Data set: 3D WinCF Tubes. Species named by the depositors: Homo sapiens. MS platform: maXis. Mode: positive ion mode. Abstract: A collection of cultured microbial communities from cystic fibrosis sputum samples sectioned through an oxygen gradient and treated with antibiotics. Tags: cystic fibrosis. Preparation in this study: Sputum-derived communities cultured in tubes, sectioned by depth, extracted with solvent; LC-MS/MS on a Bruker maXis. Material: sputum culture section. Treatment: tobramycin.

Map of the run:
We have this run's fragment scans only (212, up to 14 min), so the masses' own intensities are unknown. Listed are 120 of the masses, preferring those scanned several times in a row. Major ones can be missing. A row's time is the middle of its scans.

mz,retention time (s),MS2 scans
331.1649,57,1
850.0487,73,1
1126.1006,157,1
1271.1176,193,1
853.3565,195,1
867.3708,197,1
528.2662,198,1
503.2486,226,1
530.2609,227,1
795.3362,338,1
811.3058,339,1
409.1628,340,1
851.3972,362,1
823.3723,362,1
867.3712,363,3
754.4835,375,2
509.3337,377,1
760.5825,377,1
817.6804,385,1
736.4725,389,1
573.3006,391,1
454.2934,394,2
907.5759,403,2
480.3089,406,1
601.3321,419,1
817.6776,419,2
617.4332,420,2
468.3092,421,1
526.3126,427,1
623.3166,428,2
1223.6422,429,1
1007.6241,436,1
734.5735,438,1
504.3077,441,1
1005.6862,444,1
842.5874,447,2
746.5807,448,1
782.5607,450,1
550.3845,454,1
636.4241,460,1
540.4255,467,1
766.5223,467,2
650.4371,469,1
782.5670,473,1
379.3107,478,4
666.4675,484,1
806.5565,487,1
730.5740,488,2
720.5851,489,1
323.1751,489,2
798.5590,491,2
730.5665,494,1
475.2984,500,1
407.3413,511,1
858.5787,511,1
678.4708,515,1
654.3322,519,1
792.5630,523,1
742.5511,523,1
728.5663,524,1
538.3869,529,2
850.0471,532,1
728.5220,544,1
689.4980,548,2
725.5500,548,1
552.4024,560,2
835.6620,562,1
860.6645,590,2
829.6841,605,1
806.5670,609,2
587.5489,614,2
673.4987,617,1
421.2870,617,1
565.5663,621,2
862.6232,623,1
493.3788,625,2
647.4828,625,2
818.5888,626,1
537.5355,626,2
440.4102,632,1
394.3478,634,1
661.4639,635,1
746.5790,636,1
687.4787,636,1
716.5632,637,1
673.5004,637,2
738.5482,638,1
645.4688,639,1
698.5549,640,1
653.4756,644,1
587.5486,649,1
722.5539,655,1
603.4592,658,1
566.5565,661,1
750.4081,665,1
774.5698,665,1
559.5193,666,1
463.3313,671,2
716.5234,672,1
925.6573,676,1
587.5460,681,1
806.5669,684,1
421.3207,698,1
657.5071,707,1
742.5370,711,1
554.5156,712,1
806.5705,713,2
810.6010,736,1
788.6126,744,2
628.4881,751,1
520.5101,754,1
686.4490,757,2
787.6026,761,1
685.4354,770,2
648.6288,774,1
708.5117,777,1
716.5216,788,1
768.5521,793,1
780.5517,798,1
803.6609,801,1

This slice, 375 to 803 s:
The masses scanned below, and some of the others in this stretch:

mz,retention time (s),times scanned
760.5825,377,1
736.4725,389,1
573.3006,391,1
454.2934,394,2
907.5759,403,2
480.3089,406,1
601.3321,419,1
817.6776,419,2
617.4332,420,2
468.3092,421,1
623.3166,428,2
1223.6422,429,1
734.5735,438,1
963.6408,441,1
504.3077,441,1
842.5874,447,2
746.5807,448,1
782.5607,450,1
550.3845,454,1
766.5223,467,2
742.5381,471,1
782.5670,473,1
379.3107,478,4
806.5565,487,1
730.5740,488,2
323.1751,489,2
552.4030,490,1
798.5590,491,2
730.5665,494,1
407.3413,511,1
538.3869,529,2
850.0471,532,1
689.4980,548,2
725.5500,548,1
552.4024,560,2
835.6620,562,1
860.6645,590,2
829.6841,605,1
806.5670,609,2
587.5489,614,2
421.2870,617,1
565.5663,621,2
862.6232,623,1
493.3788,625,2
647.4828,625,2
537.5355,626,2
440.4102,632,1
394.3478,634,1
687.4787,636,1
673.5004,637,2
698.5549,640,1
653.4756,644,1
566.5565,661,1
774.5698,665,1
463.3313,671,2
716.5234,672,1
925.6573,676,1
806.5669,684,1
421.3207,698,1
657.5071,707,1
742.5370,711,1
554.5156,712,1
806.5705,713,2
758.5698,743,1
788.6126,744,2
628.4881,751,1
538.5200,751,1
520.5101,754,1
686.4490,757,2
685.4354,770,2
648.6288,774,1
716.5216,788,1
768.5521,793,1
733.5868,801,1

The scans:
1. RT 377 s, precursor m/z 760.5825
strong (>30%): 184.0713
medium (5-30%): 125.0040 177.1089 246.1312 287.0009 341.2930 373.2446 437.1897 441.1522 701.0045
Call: Level 3: PC 34:1 | C42H82NO8P | [M+H]+.
Peaks:
246.1312 C11H20NO5+

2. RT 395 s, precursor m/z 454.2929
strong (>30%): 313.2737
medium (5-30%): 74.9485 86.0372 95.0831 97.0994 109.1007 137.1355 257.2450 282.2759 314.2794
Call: lysophosphatidylethanolamine; LPE 16:0; C21H44NO7P; [M+H]+.
Peaks:
313.2737 C19H37O3+
282.2759 C18H36NO+
257.2450 C16H33O2+
109.1007 C8H13+
97.0994 C7H13+

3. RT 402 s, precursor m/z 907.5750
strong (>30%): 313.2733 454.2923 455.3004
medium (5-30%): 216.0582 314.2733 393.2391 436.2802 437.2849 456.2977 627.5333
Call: Composition C42H89N2O14P2+; not identified further.

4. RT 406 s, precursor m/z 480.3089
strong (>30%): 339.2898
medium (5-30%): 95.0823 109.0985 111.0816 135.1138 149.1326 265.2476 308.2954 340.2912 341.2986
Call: Level 3: LPE 18:1 | C23H46NO7P | [M+H]+. The chain is known only by its carbons and double bonds.
Peaks:
339.2898 C21H39O3+
308.2954 C20H38NO+
149.1326 C11H17+

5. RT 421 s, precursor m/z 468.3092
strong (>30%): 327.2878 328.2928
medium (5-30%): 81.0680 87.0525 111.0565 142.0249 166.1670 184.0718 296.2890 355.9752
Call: Tentative composition C22H47NO7P+. Likely class: Glycerophospholipids.
Peaks:
327.2878 C20H39O3+
142.0249 C2H9NO4P+

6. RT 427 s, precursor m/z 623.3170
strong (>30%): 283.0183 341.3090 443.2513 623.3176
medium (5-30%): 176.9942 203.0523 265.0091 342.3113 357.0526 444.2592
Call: Probably LPI 18:0, C27H53O12P, as [M+Na]+.
Peaks:
623.3176 C27H53NaO12P+ (precursor)
443.2513 C21H41NaO6P+
357.0526 C9H19NaO11P+
203.0523 C6H12NaO6+

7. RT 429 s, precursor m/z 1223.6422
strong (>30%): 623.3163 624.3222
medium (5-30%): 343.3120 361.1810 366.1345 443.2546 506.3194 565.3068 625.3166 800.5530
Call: Comes out with scan 6, and together they fit one molecule, C27H53O12P, as [M+Na]+ there and [2M+Na]+ here. So this ion is probably C54H106NaO24P2+.

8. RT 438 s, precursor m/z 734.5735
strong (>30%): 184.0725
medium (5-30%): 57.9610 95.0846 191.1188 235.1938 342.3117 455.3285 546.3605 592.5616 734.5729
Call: A weak lead: PC 32:0, C40H80NO8P, [M+H]+.
Peaks:
734.5729 C40H81NO8P+ (precursor)
592.5616 C38H74NO3+
95.0846 C7H11+

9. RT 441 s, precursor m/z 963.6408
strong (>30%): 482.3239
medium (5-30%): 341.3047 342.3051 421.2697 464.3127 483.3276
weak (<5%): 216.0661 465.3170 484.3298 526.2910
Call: Composition C46H97N2O14P2+; not identified further. Likely class: Glycerophospholipids.

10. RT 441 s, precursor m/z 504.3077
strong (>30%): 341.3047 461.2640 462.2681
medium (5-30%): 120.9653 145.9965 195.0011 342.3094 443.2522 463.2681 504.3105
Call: Level 3: C23H48NO7P | [M+Na]+ | LPE 18:0 or isomer. Branching and the place of the chain on the backbone are not determined.
Peaks:
461.2640 C21H43NaO7P+
443.2522 C21H41NaO6P+
341.3047 C21H41O3+
195.0011 C3H9NaO6P+
145.9965 C2H6NNaO3P+

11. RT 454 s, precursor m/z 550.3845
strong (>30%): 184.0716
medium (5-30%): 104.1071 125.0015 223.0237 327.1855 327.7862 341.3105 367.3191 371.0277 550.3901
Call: Fragments are those of a lysophosphatidylcholine. Mass fits LPC 20:1, C28H56NO7P, as [M+H]+. The chain is known only by its carbons and double bonds.
Peaks:
550.3901 C28H57NO7P+ (precursor)
367.3191 C23H43O3+
104.1071 C5H14NO+

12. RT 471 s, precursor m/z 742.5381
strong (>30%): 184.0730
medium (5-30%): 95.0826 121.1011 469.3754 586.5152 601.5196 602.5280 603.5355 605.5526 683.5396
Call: Composition C41H77NO8P+; not identified further.
Peaks:
605.5526 C39H73O4+
603.5355 C39H71O4+
601.5196 C39H69O4+
586.5152 C38H68NO3+
121.1011 C9H13+

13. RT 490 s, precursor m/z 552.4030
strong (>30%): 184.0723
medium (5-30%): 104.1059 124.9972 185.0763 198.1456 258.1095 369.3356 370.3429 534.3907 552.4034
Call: Fragments are those of a lysophosphatidylcholine. Mass fits LPC 20:0, C28H58NO7P, as [M+H]+. Branching and the place of the chain on the backbone are not determined.
Peaks:
552.4034 C28H59NO7P+ (precursor)
534.3907 C28H57NO6P+
369.3356 C23H45O3+
104.1059 C5H14NO+

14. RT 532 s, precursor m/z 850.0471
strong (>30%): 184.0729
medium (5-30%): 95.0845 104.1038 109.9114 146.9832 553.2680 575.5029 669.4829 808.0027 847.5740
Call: Losses from the precursor: C3H6 to 808.0027.

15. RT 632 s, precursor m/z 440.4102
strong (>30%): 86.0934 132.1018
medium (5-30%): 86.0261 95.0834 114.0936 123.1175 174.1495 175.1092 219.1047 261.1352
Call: C27H54NO3+; most likely C27H53NO3 as [M+H]+. No structure assigned. Much of the strong signal is not assigned to this ion.

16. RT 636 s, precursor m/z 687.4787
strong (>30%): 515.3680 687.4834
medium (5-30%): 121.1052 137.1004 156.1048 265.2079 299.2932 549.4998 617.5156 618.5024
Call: Tentative composition C37H69NO8P+. The selected precursor is its M+1 isotope peak.

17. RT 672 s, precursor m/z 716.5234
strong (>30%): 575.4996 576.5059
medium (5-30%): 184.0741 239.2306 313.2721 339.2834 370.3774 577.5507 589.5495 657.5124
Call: Composition C39H75NO8P+; not identified further. Likely class: Glycerophospholipids.
Peaks:
577.5507 C38H73O3+
575.4996 C37H67O4+
313.2721 C19H37O3+

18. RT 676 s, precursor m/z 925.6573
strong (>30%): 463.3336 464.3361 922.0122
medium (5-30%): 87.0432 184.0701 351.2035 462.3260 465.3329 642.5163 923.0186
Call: Tentative composition C60H85N4O4+. Another ion of the same compound would help confirm this.
Peaks:
642.5163 C39H68N3O4+
465.3329 C31H45O3+
87.0432 C4H7O2+

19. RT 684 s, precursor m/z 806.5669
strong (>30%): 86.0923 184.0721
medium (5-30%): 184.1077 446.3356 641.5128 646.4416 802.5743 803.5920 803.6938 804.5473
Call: PC 38:6, C46H80NO8P, [M+H]+; phosphatidylcholine by its class-specific fragments. Sum composition; the individual chains are not resolved.
Peaks:
646.4416 C34H65NO8P+
446.3356 C24H49NO4P+
184.1077 C6H19NO3P+

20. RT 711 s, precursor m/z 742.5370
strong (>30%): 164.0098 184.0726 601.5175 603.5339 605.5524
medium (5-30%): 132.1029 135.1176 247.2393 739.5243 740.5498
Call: Composition C41H77NO8P+; not identified further.
Peaks:
605.5524 C39H73O4+
603.5339 C39H71O4+
601.5175 C39H69O4+
247.2393 C18H31+
164.0098 C4H7NO4P+
135.1176 C10H15+

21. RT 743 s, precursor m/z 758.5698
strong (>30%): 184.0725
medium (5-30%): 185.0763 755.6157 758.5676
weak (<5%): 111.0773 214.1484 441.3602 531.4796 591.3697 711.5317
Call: phosphatidylcholine; PC 34:2; C42H80NO8P; [M+H]+. Sum composition; the individual chains are not resolved.
Peaks:
758.5676 C42H81NO8P+ (precursor)
711.5317 C41H76O7P+

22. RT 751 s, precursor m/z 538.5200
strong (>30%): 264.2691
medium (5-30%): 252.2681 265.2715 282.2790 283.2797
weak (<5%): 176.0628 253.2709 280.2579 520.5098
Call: [M+H]+ of Cer 18:1;O2/16:0, C34H67NO3 (rule-based lipid annotation).
Peaks:
282.2790 C18H36NO+
264.2691 C18H34N+
252.2681 C17H34N+

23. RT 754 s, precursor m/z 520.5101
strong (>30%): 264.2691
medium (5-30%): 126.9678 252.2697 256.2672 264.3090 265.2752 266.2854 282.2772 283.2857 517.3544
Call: Comes out with scan 22, and the two masses fit one molecule, C34H67NO3, as [M+H]+ there and [M+H-H2O]+ here. [M+H-H2O]+ of Cer 18:1;O2/16:0, C34H67NO3 (rule-based lipid annotation). Double-bond positions are not determined.
Peaks:
282.2772 C18H36NO+
266.2854 C18H36N+
264.2691 C18H34N+
252.2697 C17H34N+

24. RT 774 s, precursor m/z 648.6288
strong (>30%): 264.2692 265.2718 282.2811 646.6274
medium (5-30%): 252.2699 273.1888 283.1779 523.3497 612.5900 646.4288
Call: Level 3: Cer 18:1;O2/24:1 | C42H81NO3 | [M+H]+. Double-bond positions are not determined.
Peaks:
264.2692 C18H34N+
252.2699 C17H34N+

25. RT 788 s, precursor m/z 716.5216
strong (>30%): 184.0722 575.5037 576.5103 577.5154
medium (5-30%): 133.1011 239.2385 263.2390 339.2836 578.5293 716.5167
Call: Composition C39H75NO8P+; not identified further. Likely class: Glycerophospholipids.
Peaks:
716.5167 C39H75NO8P+ (precursor)
577.5154 C37H69O4+
576.5103 C33H71NO4P+
575.5037 C37H67O4+
133.1011 C10H13+

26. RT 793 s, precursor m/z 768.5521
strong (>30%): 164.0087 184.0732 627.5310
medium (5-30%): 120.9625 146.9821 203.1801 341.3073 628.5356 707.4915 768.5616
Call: Composition C43H79NO8P+; not identified further.
Peaks:
627.5310 C41H71O4+
203.1801 C15H23+

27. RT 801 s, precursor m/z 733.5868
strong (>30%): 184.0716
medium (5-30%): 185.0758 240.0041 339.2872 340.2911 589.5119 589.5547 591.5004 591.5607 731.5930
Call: A weak lead: PC O-32:2, C40H78NO7P, [M+NH4]+.
Peaks:
339.2872 C21H39O3+

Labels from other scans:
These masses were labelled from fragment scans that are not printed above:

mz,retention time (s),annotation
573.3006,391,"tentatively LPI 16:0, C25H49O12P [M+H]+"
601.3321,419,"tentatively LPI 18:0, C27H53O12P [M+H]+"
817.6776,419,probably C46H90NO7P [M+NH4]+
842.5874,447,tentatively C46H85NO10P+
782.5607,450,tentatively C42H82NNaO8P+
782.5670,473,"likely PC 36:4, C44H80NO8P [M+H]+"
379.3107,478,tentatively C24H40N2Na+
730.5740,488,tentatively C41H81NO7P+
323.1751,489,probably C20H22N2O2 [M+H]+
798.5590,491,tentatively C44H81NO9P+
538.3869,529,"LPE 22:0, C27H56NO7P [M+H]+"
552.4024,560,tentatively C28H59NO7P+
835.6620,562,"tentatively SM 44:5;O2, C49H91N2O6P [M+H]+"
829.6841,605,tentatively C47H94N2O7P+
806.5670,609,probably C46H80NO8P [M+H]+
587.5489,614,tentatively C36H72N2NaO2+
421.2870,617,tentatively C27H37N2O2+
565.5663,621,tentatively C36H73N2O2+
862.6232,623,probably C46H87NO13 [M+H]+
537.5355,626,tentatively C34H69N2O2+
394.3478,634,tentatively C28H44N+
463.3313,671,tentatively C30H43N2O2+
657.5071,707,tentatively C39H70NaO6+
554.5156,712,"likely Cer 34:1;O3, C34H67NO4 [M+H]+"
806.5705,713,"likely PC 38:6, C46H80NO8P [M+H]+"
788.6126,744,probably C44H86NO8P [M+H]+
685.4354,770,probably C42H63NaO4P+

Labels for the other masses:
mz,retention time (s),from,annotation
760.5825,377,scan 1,"PC 34:1, C42H82NO8P [M+H]+"
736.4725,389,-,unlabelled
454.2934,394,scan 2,"LPE 16:0, C21H44NO7P [M+H]+"
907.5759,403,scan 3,C42H89N2O14P2+
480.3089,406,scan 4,"LPE 18:1, C23H46NO7P [M+H]+"
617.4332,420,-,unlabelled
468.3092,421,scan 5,tentatively C22H47NO7P+
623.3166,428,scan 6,"likely LPI 18:0, C27H53O12P [M+Na]+"
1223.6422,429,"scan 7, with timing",probably [2M+Na]+ of the molecule that gives 623.3166 (likely LPI 18:0)
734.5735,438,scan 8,"tentatively PC 32:0, C40H80NO8P [M+H]+"
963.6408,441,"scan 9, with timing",probably [2M+H]+ of the molecule that gives 504.3077 (tentatively LPE 18:0 or an isomer)
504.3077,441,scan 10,"tentatively LPE 18:0 or an isomer, C23H48NO7P [M+Na]+"
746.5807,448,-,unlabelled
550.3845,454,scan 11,"LPC 20:1, C28H56NO7P [M+H]+"
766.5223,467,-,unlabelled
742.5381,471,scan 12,C41H77NO8P+
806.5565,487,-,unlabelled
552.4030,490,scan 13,"LPC 20:0, C28H58NO7P [M+H]+"
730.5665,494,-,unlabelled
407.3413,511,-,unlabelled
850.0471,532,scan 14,unlabelled
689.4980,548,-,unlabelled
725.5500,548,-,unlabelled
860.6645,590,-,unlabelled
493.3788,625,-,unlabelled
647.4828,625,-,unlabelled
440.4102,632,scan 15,probably C27H53NO3 [M+H]+ (the spectrum may be mixed)
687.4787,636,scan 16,perhaps an isotope peak of C37H69NO8P+
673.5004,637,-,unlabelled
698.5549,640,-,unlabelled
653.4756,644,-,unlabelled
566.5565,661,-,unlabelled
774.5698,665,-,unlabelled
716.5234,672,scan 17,C39H75NO8P+
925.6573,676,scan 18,tentatively C60H85N4O4+
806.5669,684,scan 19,"PC 38:6, C46H80NO8P [M+H]+"
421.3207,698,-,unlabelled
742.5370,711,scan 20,C41H77NO8P+
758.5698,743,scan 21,"PC 34:2, C42H80NO8P [M+H]+"
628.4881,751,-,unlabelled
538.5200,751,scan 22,"Cer 18:1;O2/16:0, C34H67NO3 [M+H]+"
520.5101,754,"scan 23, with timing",probably [M+H-H2O]+ of the molecule that gives 538.5200 (Cer 18:1;O2/16:0)
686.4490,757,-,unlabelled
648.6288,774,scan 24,"Cer 18:1;O2/24:1, C42H81NO3 [M+H]+"
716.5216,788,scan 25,C39H75NO8P+
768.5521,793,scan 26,C43H79NO8P+
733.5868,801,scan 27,"tentatively PC O-32:2, C40H78NO7P [M+NH4]+"

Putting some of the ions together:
- At 428 s, 2 masses probably come from one molecule, likely LPI 18:0 (C27H53O12P): 623.3166 [M+Na]+ and 1223.6422 [2M+Na]+.
- At 441 s, 2 masses probably come from one molecule, tentatively LPE 18:0 or an isomer (C23H48NO7P): 504.3077 [M+Na]+ and 963.6408 [2M+H]+.
- At 751 s, 2 masses probably come from one molecule, Cer 18:1;O2/16:0 (C34H67NO3): 538.5200 [M+H]+ and 520.5101 [M+H-H2O]+.